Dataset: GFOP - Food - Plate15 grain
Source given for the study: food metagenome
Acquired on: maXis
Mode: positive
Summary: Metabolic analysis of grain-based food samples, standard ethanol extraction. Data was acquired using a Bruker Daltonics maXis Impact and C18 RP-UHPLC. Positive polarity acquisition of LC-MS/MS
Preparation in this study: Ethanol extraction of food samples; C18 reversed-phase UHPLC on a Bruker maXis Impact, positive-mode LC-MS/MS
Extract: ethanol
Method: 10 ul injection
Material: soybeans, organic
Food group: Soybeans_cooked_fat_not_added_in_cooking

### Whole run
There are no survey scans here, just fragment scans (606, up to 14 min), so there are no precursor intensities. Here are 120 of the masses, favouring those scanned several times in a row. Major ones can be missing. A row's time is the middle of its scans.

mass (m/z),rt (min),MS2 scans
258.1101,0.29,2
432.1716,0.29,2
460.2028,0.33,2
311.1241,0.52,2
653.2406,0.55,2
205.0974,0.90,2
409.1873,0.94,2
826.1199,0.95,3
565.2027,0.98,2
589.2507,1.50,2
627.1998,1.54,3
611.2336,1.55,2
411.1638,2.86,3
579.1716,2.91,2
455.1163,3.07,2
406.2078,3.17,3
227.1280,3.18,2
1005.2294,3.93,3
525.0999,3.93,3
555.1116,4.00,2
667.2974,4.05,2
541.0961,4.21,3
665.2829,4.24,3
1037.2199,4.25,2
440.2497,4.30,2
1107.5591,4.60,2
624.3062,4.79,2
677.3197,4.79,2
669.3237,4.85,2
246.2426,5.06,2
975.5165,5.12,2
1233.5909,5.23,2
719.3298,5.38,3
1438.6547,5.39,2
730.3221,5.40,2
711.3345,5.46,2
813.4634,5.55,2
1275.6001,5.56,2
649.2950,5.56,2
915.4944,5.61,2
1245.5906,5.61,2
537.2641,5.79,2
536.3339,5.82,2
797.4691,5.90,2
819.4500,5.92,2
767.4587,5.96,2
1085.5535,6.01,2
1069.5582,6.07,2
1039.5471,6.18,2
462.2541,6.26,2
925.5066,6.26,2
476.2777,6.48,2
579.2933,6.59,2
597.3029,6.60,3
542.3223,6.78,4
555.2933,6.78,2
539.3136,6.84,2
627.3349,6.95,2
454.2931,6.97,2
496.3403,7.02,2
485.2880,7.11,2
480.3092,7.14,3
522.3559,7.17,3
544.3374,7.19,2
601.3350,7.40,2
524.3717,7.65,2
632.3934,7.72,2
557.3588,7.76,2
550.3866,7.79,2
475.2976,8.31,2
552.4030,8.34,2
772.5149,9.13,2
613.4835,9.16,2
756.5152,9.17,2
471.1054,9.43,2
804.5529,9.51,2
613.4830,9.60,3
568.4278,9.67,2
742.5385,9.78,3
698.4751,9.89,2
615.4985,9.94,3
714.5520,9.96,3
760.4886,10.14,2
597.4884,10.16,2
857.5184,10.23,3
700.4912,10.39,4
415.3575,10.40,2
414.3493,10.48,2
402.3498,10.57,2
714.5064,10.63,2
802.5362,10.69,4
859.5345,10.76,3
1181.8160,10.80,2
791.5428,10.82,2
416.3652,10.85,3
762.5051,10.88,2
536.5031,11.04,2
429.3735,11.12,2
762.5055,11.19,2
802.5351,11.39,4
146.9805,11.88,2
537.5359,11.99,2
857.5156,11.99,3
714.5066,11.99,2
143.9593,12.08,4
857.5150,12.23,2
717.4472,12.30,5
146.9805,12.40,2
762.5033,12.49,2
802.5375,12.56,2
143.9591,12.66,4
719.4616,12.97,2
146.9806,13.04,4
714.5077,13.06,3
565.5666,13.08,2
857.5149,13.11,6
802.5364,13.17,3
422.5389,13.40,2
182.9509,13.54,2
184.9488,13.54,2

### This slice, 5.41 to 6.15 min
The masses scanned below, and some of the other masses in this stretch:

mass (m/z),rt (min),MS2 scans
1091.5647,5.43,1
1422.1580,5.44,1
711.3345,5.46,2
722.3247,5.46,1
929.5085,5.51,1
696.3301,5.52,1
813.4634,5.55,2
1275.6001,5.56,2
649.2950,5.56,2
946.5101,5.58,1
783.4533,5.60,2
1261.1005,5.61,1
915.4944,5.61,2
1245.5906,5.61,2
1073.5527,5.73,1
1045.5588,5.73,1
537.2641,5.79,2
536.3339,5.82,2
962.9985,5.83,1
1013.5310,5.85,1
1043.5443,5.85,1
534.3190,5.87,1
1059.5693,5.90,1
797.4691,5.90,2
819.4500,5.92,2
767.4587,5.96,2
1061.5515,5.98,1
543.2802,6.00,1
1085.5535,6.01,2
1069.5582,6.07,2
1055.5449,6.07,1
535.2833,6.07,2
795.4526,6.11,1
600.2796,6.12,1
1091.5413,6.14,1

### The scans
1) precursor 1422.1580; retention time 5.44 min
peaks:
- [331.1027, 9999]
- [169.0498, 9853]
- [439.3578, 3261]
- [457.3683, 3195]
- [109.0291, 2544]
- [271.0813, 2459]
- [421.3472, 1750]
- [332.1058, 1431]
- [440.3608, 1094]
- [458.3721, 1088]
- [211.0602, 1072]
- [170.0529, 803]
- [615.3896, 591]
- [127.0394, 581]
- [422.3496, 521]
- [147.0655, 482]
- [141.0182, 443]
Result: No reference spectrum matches. No formula scored well. Small ions: 127.0394 C6H7O3+, 109.0291 C6H5O2+.

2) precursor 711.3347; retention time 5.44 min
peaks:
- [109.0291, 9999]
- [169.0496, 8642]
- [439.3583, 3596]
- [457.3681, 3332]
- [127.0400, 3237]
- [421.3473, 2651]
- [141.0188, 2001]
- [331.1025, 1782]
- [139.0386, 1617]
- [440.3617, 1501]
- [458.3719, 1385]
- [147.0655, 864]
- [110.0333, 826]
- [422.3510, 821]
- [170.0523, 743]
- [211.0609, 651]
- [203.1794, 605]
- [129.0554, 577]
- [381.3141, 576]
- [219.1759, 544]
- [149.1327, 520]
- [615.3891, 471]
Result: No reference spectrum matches. No formula scored well. Small ions: 149.1327 C11H17+, 147.0655 C6H11O4+, 141.0188 C6H5O4+, 129.0554 C6H9O3+, 109.0291 C6H5O2+.

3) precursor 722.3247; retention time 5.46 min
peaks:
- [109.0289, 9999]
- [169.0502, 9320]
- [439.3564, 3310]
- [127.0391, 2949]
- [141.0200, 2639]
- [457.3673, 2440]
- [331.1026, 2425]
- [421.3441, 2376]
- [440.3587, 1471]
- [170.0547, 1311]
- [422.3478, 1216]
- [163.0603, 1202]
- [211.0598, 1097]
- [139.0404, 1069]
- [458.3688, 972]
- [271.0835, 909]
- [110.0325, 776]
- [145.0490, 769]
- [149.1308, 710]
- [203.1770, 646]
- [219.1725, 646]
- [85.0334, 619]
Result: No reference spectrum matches. No formula scored well. Small ions: 169.0502 C8H9O4+, 127.0391 C6H7O3+, 109.0289 C6H5O2+.

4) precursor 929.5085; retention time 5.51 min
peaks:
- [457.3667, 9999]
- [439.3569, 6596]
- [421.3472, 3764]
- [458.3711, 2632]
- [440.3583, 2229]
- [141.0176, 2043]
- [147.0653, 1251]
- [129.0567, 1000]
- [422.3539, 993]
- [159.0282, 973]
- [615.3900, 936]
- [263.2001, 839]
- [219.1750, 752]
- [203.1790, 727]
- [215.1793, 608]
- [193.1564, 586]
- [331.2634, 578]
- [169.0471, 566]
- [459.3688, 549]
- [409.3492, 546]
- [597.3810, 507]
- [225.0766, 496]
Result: Ion formula C47H77O18+; adduct and structure open.

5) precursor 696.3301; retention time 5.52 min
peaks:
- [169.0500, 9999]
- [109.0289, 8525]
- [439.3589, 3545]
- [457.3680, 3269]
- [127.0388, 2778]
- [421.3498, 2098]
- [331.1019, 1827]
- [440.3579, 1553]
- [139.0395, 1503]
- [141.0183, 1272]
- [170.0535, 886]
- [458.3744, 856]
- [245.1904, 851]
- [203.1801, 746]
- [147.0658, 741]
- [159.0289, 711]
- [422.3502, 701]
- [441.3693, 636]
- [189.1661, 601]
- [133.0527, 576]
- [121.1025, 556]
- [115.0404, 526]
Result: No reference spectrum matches. No formula scored well. Small ions: 169.0500 C8H9O4+, 147.0658 C6H11O4+, 139.0395 C7H7O3+, 109.0289 C6H5O2+.

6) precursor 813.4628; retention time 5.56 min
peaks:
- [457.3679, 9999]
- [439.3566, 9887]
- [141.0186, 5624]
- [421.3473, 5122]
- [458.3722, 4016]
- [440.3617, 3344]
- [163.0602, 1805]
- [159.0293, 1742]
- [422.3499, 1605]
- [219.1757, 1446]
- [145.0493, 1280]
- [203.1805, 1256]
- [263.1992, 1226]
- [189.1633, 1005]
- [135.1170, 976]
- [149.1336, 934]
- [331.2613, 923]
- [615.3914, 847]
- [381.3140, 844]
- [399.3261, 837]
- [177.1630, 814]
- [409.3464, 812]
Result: [M+H]+ of C42H68O15; a weak lead is Kudzusaponin SA1, CC1(C)CC2C3=CCC4C5(C)CCC(OC6OC(C(=O)O)C(O)C(O)C6OC6OC(CO)C(O)C(O)C6O)C(C)(CO)C5CCC4(C)C3(C)CCC2(C)C(O)C1O or something close to it. Estimated probability 0.52.
Fragment ions: m/z 135.1170 C10H15+ | m/z 141.0186 C6H5O4+ | m/z 145.0493 C6H9O4+ | m/z 149.1336 C11H17+ | m/z 159.0293 C6H7O5+ | m/z 163.0602 C6H11O5+ | m/z 189.1633 C14H21+ | m/z 203.1805 C15H23+ | m/z 219.1757 C15H23O+ | m/z 399.3261 C27H43O2+ | m/z 409.3464 C29H45O+ | m/z 421.3473 C30H45O+ | m/z 439.3566 C30H47O2+ | m/z 457.3679 C30H49O3+ | m/z 615.3914 C36H55O8+
Ranked candidates for C42H68O15 [M+H]+: 0.35 Kudzusaponin SA1, CC1(C)CC2C3=CCC4C5(C)CCC(OC6OC(C(=O)O)C(O)C(O)C6OC6OC(CO)C(O)C(O)C6O)C(C)(CO)C5CCC4(C)C3(C)CCC2(C)C(O)C1O | 0.04 CC1(CO)CCC2(CO)C(O)CC3(C)C(=CCC4C5(C)CCC(OC6OC(C(=O)O)C(O)C(OC7OC(CO)C(O)C(O)C7O)C6O)C(C)(C)C5CCC43C)C2C1 | 0.04 CC1(CO)CC(O)C2(C)CCC3(C)C(=CCC4C5(C)CCC(OC6OC(C(=O)O)C(O)C(O)C6OC6OC(CO)C(O)C(O)C6O)C(C)(CO)C5CCC43C)C2C1 | 0.57 other

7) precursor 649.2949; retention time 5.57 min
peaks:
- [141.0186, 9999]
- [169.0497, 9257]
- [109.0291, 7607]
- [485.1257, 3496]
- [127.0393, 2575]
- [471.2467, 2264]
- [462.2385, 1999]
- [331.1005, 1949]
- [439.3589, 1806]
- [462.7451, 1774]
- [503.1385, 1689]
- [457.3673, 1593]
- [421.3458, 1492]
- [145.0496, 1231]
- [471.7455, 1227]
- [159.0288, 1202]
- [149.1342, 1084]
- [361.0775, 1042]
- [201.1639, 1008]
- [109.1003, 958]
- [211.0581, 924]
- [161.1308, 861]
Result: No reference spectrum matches. No formula scored well. Small ions: 141.0186 C6H5O4+, 127.0393 C6H7O3+, 109.0291 C6H5O2+.

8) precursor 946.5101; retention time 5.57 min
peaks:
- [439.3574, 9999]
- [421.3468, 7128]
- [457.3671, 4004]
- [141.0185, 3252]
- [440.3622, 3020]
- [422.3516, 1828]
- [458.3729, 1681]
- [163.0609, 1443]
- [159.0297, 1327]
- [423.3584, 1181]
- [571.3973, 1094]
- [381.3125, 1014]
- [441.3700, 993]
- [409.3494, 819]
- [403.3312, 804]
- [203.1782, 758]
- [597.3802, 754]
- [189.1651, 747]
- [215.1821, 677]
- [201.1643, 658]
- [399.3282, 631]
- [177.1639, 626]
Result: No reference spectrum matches. No formula scored well. Small ions: 163.0609 C6H11O5+.

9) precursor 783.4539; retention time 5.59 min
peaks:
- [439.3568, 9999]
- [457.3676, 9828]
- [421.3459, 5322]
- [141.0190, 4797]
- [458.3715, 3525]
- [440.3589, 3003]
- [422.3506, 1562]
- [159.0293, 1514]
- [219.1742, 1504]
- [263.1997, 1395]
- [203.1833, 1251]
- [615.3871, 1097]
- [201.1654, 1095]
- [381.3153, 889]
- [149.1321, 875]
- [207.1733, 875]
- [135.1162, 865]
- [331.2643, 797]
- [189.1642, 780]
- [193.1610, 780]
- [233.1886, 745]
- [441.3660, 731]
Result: C41H67O14+; most likely C41H66O14 as [M+H]+. No structure assigned. Estimated probability 0.96.
Fragment ions: m/z 141.0190 C6H5O4+ | m/z 149.1321 C11H17+ | m/z 159.0293 C6H7O5+ | m/z 189.1642 C14H21+ | m/z 219.1742 C15H23O+ | m/z 331.2643 C22H35O2+ | m/z 381.3153 C27H41O+ | m/z 439.3568 C30H47O2+ | m/z 457.3676 C30H49O3+

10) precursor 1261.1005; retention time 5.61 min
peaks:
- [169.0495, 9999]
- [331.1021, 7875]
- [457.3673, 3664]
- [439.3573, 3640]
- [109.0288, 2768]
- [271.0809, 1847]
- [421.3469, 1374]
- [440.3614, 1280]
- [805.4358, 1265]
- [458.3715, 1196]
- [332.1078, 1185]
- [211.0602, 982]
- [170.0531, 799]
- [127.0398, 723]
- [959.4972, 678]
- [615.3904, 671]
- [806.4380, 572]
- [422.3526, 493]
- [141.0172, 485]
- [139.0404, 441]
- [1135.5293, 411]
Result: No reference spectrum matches. No formula scored well. Small ions: 127.0398 C6H7O3+, 109.0288 C6H5O2+.

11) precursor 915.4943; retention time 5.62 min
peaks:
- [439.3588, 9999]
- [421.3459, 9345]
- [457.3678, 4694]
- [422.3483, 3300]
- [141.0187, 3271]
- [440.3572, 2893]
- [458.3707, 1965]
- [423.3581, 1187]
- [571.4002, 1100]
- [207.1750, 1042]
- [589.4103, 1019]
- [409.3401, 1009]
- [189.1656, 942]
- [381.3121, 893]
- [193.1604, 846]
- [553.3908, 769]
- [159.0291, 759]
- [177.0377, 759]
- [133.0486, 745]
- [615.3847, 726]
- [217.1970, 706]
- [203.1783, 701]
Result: C46H75O18+; most likely C46H74O18 as [M+H]+. No structure assigned. Estimated probability 0.97.
Fragment ions: m/z 141.0187 C6H5O4+ | m/z 159.0291 C6H7O5+ | m/z 207.1750 C14H23O+ | m/z 439.3588 C30H47O2+ | m/z 457.3678 C30H49O3+ | m/z 553.3908 C35H53O5+ | m/z 571.4002 C35H55O6+ | m/z 589.4103 C35H57O7+

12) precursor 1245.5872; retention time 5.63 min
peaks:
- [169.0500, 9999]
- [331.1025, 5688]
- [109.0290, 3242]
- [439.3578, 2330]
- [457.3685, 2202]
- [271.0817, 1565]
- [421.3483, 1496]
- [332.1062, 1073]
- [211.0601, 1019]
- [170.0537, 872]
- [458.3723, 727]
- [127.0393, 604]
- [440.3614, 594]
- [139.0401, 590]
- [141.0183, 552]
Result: [M+H]+ of C60H92O27; a weak lead is Soyasaponin Ah, CC(=O)OCC1OC(OC2C(O)COC(OC3C(O)C(C)(C)CC4C5=CCC6C7(C)CCC(OC8OC(C(=O)O)C(O)C(O)C8OC8OCC(O)C(O)C8O)C(C)(CO)C7CCC6(C)C5(C)CCC43C)C2O)C(OC(C)=O)C(OC(C)=O)C1OC(C)=O or something close to it. Estimated probability 0.69. Likely class: Prenol lipids.
Fragment ions: m/z 109.0290 C6H5O2+ | m/z 127.0393 C6H7O3+ | m/z 139.0401 C7H7O3+ | m/z 141.0183 C6H5O4+ | m/z 169.0500 C8H9O4+ | m/z 211.0601 C10H11O5+ | m/z 271.0817 C12H15O7+ | m/z 331.1025 C14H19O9+ | m/z 421.3483 C30H45O+ | m/z 439.3578 C30H47O2+ | m/z 457.3685 C30H49O3+

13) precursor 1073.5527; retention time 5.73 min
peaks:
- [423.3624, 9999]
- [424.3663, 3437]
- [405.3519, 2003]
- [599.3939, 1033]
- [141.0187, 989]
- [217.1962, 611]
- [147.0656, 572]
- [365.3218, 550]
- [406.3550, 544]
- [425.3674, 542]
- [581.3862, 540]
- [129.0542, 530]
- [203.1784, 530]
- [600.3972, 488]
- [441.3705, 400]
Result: C53H85O22+; most likely C53H84O22 as [M+H]+. No structure assigned. Estimated probability 0.82.
Fragment ions: m/z 129.0542 C6H9O3+ | m/z 141.0187 C6H5O4+ | m/z 147.0656 C6H11O4+ | m/z 217.1962 C16H25+ | m/z 365.3218 C27H41+ | m/z 405.3519 C30H45+ | m/z 423.3624 C30H47O+ | m/z 599.3939 C36H55O7+

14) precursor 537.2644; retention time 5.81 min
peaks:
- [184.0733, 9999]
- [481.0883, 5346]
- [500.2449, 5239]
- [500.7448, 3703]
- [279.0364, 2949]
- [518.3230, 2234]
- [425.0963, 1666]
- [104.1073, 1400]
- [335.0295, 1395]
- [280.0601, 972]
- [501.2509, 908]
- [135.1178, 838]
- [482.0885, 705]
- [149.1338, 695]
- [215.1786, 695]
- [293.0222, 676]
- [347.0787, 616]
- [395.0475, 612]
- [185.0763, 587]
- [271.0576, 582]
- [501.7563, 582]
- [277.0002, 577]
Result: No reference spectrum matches. No formula scored well. Small ions: 135.1178 C10H15+, 104.1073 C5H14NO+.

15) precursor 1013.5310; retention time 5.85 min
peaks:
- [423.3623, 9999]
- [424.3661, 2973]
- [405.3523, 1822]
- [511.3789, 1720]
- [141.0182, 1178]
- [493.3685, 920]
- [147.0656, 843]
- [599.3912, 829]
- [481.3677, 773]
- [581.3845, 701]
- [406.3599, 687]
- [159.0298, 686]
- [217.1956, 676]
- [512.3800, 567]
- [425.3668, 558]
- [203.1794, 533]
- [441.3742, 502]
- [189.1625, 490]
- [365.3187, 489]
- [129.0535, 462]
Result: C51H81O20+; most likely C51H80O20 as [M+H]+. No structure assigned. Estimated probability 0.80. Likely class: Prenol lipids.
Fragment ions: m/z 141.0182 C6H5O4+ | m/z 147.0656 C6H11O4+ | m/z 159.0298 C6H7O5+ | m/z 203.1794 C15H23+ | m/z 217.1956 C16H25+ | m/z 405.3523 C30H45+ | m/z 423.3623 C30H47O+ | m/z 441.3742 C30H49O2+ | m/z 481.3677 C32H49O3+ | m/z 493.3685 C33H49O3+ | m/z 511.3789 C33H51O4+ | m/z 581.3845 C36H53O6+
Ranked candidates for C51H80O20 [M+H]+: 0.45 CC1OC(OC2C(OC3C(OC4CCC5(C)C(CCC6(C)C5CC=C5C7CC(C)(C)CC(OC=CC(=O)O)C7(C)CCC56C)C4(C)CO)OC(C(=O)O)C(O)C3O)OC(CO)C(O)C2O)C(O)C(O)C1O | 0.55 other

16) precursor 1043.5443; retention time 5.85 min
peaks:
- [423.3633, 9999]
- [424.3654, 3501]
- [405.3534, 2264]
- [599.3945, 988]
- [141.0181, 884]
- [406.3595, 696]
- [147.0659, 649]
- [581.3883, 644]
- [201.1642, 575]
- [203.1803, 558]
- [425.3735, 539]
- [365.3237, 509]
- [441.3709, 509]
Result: C52H83O21+; most likely C52H82O21 as [M+H]+. No structure assigned. Estimated probability 0.74.
Fragment ions: m/z 141.0181 C6H5O4+ | m/z 147.0659 C6H11O4+ | m/z 201.1642 C15H21+ | m/z 203.1803 C15H23+ | m/z 405.3534 C30H45+ | m/z 423.3633 C30H47O+ | m/z 599.3945 C36H55O7+

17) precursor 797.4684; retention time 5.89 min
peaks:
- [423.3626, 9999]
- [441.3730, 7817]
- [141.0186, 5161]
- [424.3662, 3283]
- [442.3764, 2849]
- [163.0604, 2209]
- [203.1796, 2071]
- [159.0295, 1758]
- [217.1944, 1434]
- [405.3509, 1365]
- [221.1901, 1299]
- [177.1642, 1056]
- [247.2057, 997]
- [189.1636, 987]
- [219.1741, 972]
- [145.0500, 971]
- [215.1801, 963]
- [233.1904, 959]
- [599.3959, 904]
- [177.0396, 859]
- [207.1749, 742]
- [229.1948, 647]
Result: [M+H]+ of C42H68O14; a weak lead is Soyasaponin III, CC1(C)CC(O)C2(C)CCC3(C)C(=CCC4C5(C)CCC(OC6OC(C(=O)O)C(O)C(O)C6OC6OC(CO)C(O)C(O)C6O)C(C)(CO)C5CCC43C)C2C1 or something close to it. Estimated probability 0.69. Likely class: Prenol lipids.
Fragment ions: m/z 141.0186 C6H5O4+ | m/z 145.0500 C6H9O4+ | m/z 159.0295 C6H7O5+ | m/z 163.0604 C6H11O5+ | m/z 177.0396 C6H9O6+ | m/z 177.1642 C13H21+ | m/z 189.1636 C14H21+ | m/z 203.1796 C15H23+ | m/z 207.1749 C14H23O+ | m/z 215.1801 C16H23+ | m/z 219.1741 C15H23O+ | m/z 221.1901 C15H25O+ | m/z 229.1948 C17H25+ | m/z 233.1904 C16H25O+ | m/z 247.2057 C17H27O+ | m/z 423.3626 C30H47O+ | m/z 441.3730 C30H49O2+ | m/z 599.3959 C36H55O7+

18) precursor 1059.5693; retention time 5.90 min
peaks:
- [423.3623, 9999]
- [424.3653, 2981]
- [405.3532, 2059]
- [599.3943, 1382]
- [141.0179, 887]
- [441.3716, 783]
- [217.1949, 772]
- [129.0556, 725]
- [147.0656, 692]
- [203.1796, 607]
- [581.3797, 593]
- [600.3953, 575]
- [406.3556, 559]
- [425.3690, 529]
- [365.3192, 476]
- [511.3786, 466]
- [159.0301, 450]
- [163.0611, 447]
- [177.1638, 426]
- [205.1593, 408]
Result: C53H87O21+; most likely C53H86O21 as [M+H]+. No structure assigned. Estimated probability 0.88.
Fragment ions: m/z 129.0556 C6H9O3+ | m/z 141.0179 C6H5O4+ | m/z 147.0656 C6H11O4+ | m/z 159.0301 C6H7O5+ | m/z 163.0611 C6H11O5+ | m/z 177.1638 C13H21+ | m/z 203.1796 C15H23+ | m/z 205.1593 C14H21O+ | m/z 217.1949 C16H25+ | m/z 405.3532 C30H45+ | m/z 423.3623 C30H47O+ | m/z 511.3786 C33H51O4+ | m/z 599.3943 C36H55O7+

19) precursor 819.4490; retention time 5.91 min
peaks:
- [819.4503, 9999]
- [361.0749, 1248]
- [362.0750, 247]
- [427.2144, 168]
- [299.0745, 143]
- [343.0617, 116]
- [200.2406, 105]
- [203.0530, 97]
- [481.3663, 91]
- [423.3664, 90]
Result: Appears at about the same time as scan 17, and together they fit one molecule, C42H68O14, as [M+H]+ there and [M+Na]+ here. [M+Na]+ of C42H68O14; a weak lead is Soyasaponin III, CC1(C)CC(O)C2(C)CCC3(C)C(=CCC4C5(C)CCC(OC6OC(C(=O)O)C(O)C(O)C6OC6OC(CO)C(O)C(O)C6O)C(C)(CO)C5CCC43C)C2C1 or something close to it. Estimated probability 0.57. Likely class: Prenol lipids.
Fragment ions: m/z 203.0530 C6H12NaO6+ | m/z 299.0745 C11H16NaO8+ | m/z 343.0617 C21H11O5+ | m/z 361.0749 C12H18NaO11+ | m/z 427.2144 C25H31O6+ | m/z 481.3663 C30H50NaO3+ | m/z 819.4503 precursor

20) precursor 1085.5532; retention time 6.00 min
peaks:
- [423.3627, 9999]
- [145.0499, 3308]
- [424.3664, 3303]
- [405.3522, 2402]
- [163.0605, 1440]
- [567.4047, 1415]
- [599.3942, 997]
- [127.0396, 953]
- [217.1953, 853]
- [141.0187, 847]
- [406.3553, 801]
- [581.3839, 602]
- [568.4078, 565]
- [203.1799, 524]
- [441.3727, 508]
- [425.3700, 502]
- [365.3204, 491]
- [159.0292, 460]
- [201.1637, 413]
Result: Likely CC1=C(O)C(=O)CC(OC2CC(C)(C)CC3C4=CCC5C6(C)CCC(OC7OC(C(=O)O)C(O)C(O)C7OC7OC(CO)C(O)C(O)C7OC7OC(CO)C(O)C(O)C7O)C(C)(CO)C6CCC5(C)C4(C)CCC23C)O1 or a close isomer (C54H84O22, [M+H]+). Estimated probability 0.70. Likely class: Prenol lipids.
Fragment ions: m/z 127.0396 C6H7O3+ | m/z 141.0187 C6H5O4+ | m/z 145.0499 C6H9O4+ | m/z 159.0292 C6H7O5+ | m/z 163.0605 C6H11O5+ | m/z 201.1637 C15H21+ | m/z 203.1799 C15H23+ | m/z 217.1953 C16H25+ | m/z 365.3204 C27H41+ | m/z 405.3522 C30H45+ | m/z 423.3627 C30H47O+ | m/z 441.3727 C30H49O2+ | m/z 599.3942 C36H55O7+

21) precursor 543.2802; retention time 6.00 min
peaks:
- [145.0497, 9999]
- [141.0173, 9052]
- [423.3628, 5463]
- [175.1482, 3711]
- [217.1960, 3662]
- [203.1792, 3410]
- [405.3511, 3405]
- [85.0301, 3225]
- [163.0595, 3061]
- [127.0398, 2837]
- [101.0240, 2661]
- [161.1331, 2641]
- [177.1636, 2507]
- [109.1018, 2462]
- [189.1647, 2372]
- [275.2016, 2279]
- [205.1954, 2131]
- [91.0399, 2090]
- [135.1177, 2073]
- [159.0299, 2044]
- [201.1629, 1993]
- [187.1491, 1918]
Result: Best ion formula, uncertain: C27H43O11+. The call may need more than this one scan. Estimated probability 0.75.
Fragment ions: m/z 91.0399 C3H7O3+ | m/z 101.0240 C4H5O3+ | m/z 109.1018 C8H13+ | m/z 127.0398 C6H7O3+ | m/z 135.1177 C10H15+ | m/z 145.0497 C6H9O4+ | m/z 159.0299 C6H7O5+ | m/z 161.1331 C12H17+ | m/z 175.1482 C13H19+ | m/z 177.1636 C13H21+ | m/z 187.1491 C14H19+ | m/z 189.1647 C14H21+ | m/z 203.1792 C15H23+ | m/z 205.1954 C15H25+ | m/z 217.1960 C16H25+ | m/z 275.2016 C18H27O2+
Ranked candidates for C27H42O11 [M+H]+: 0.18 Cortolone-3-glucuronide, CC12CC(OC3OC(C(=O)O)C(O)C(O)C3O)CCC1CCC1C2C(=O)CC2(C)C1CCC2(O)C(O)CO | 0.10 CC12CCC(OC3OC(C(=O)O)C(O)C(O)C3O)CC1CCC1C2C(=O)CC2(C)C1CCC2(O)C(O)CO | 0.72 other

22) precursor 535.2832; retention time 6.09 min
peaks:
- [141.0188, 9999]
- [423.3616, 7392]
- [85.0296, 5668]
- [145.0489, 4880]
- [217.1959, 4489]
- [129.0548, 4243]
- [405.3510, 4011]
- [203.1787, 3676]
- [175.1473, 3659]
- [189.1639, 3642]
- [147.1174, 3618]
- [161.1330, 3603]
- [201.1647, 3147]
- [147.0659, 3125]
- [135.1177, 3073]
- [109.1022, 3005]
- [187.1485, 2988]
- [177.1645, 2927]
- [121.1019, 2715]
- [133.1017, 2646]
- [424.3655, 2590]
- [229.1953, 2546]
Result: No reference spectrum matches. No formula scored well. Small ions: 161.1330 C12H17+, 147.1174 C11H15+, 147.0659 C6H11O4+, 141.0188 C6H5O4+, 135.1177 C10H15+, 133.1017 C10H13+, 129.0548 C6H9O3+, 121.1019 C9H13+.

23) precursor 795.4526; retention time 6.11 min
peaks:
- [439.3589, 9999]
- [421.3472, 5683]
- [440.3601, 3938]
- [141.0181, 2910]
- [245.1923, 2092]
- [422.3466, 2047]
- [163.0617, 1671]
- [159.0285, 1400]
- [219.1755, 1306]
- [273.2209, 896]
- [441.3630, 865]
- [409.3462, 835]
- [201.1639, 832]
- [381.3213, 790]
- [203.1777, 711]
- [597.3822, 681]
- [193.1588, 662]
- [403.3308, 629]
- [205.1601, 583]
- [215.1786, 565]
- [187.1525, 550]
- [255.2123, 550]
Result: Likely CC1(C)CC(=O)C2(C)CCC3(C)C(=CCC4C5(C)CCC(OC6OC(C(=O)O)C(O)C(O)C6OC6OC(CO)C(O)C(O)C6O)C(C)(CO)C5CCC43C)C2C1 or a close isomer (C42H66O14, [M+H]+). Estimated probability 0.86.
Fragment ions: m/z 141.0181 C6H5O4+ | m/z 159.0285 C6H7O5+ | m/z 193.1588 C13H21O+ | m/z 201.1639 C15H21+ | m/z 205.1601 C14H21O+ | m/z 219.1755 C15H23O+ | m/z 255.2123 C19H27+ | m/z 409.3462 C29H45O+ | m/z 421.3472 C30H45O+ | m/z 439.3589 C30H47O2+ | m/z 597.3822 C36H53O7+

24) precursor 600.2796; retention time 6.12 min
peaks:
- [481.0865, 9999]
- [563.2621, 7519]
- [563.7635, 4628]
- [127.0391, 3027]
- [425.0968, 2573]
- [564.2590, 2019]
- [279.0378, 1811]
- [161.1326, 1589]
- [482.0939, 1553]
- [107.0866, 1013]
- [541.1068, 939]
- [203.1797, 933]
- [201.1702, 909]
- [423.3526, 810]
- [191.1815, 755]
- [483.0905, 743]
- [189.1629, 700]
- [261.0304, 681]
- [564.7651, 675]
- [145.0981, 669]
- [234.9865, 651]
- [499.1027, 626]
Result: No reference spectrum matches. No formula scored well. Neutral losses: 2 H2O to 564.2590. Small ions: 161.1326 C12H17+, 145.0981 C6H13N2O2+, 127.0391 C6H7O3+.

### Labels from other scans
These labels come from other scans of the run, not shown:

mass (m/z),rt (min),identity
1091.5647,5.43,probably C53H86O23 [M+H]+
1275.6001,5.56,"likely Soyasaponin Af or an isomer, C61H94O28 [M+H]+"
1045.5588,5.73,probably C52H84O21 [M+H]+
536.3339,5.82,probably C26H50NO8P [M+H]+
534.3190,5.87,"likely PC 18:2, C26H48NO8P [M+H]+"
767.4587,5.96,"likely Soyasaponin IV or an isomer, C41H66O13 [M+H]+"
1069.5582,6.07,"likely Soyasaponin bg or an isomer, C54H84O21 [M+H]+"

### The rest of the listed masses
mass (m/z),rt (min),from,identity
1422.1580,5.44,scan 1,unknown
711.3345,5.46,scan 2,unknown
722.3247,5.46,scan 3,unknown
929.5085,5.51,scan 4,probably C47H77O18+
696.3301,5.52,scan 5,unknown
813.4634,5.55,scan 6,"tentatively Kudzusaponin SA1 or an isomer, C42H68O15 [M+H]+"
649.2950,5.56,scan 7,unknown
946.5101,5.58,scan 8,unknown
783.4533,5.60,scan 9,probably C41H66O14 [M+H]+
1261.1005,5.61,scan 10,unknown
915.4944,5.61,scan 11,probably C46H74O18 [M+H]+
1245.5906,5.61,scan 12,"tentatively Soyasaponin Ah or an isomer, C60H92O27 [M+H]+"
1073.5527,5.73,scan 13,probably C53H84O22 [M+H]+
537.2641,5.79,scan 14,unknown
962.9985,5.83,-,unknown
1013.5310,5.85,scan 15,probably C51H80O20 [M+H]+
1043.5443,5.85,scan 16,probably C52H82O21 [M+H]+
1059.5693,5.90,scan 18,probably C53H86O21 [M+H]+
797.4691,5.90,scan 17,"tentatively Soyasaponin III or an isomer, C42H68O14 [M+H]+"
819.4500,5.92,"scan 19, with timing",probably [M+Na]+ of the molecule that gives 797.4691 (tentatively Soyasaponin III or an isomer)
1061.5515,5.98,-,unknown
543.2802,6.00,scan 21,tentatively C27H43O11+
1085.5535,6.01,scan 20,"likely CC1=C(O)C(=O)CC(OC2CC(C)(C)CC3C4=CCC5C6(C)CCC(OC7OC(C(=O)O)C(O)C(O)C7OC7OC(CO)C(O)C(O)C7OC7OC(CO)C(O)C(O)C7O)C(C)(CO)C6CCC5(C)C4(C)CCC23C)O1 or an isomer, C54H84O22 [M+H]+"
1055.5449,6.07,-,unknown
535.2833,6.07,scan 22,unknown
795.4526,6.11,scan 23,"likely CC1(C)CC(=O)C2(C)CCC3(C)C(=CCC4C5(C)CCC(OC6OC(C(=O)O)C(O)C(O)C6OC6OC(CO)C(O)C(O)C6O)C(C)(CO)C5CCC43C)C2C1 or an isomer, C42H66O14 [M+H]+"
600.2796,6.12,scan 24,unknown
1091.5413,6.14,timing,probably [M+Na]+ of the molecule that gives 1069.5582 (likely Soyasaponin bg or an isomer)

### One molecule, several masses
- At 5.90 min, 2 masses probably come from one molecule, tentatively Soyasaponin III or an isomer (C42H68O14): 797.4691 [M+H]+ and 819.4500 [M+Na]+.
- At 6.07 min, 2 masses probably come from one molecule, likely Soyasaponin bg or an isomer (C54H84O21): 1069.5582 [M+H]+ and 1091.5413 [M+Na]+.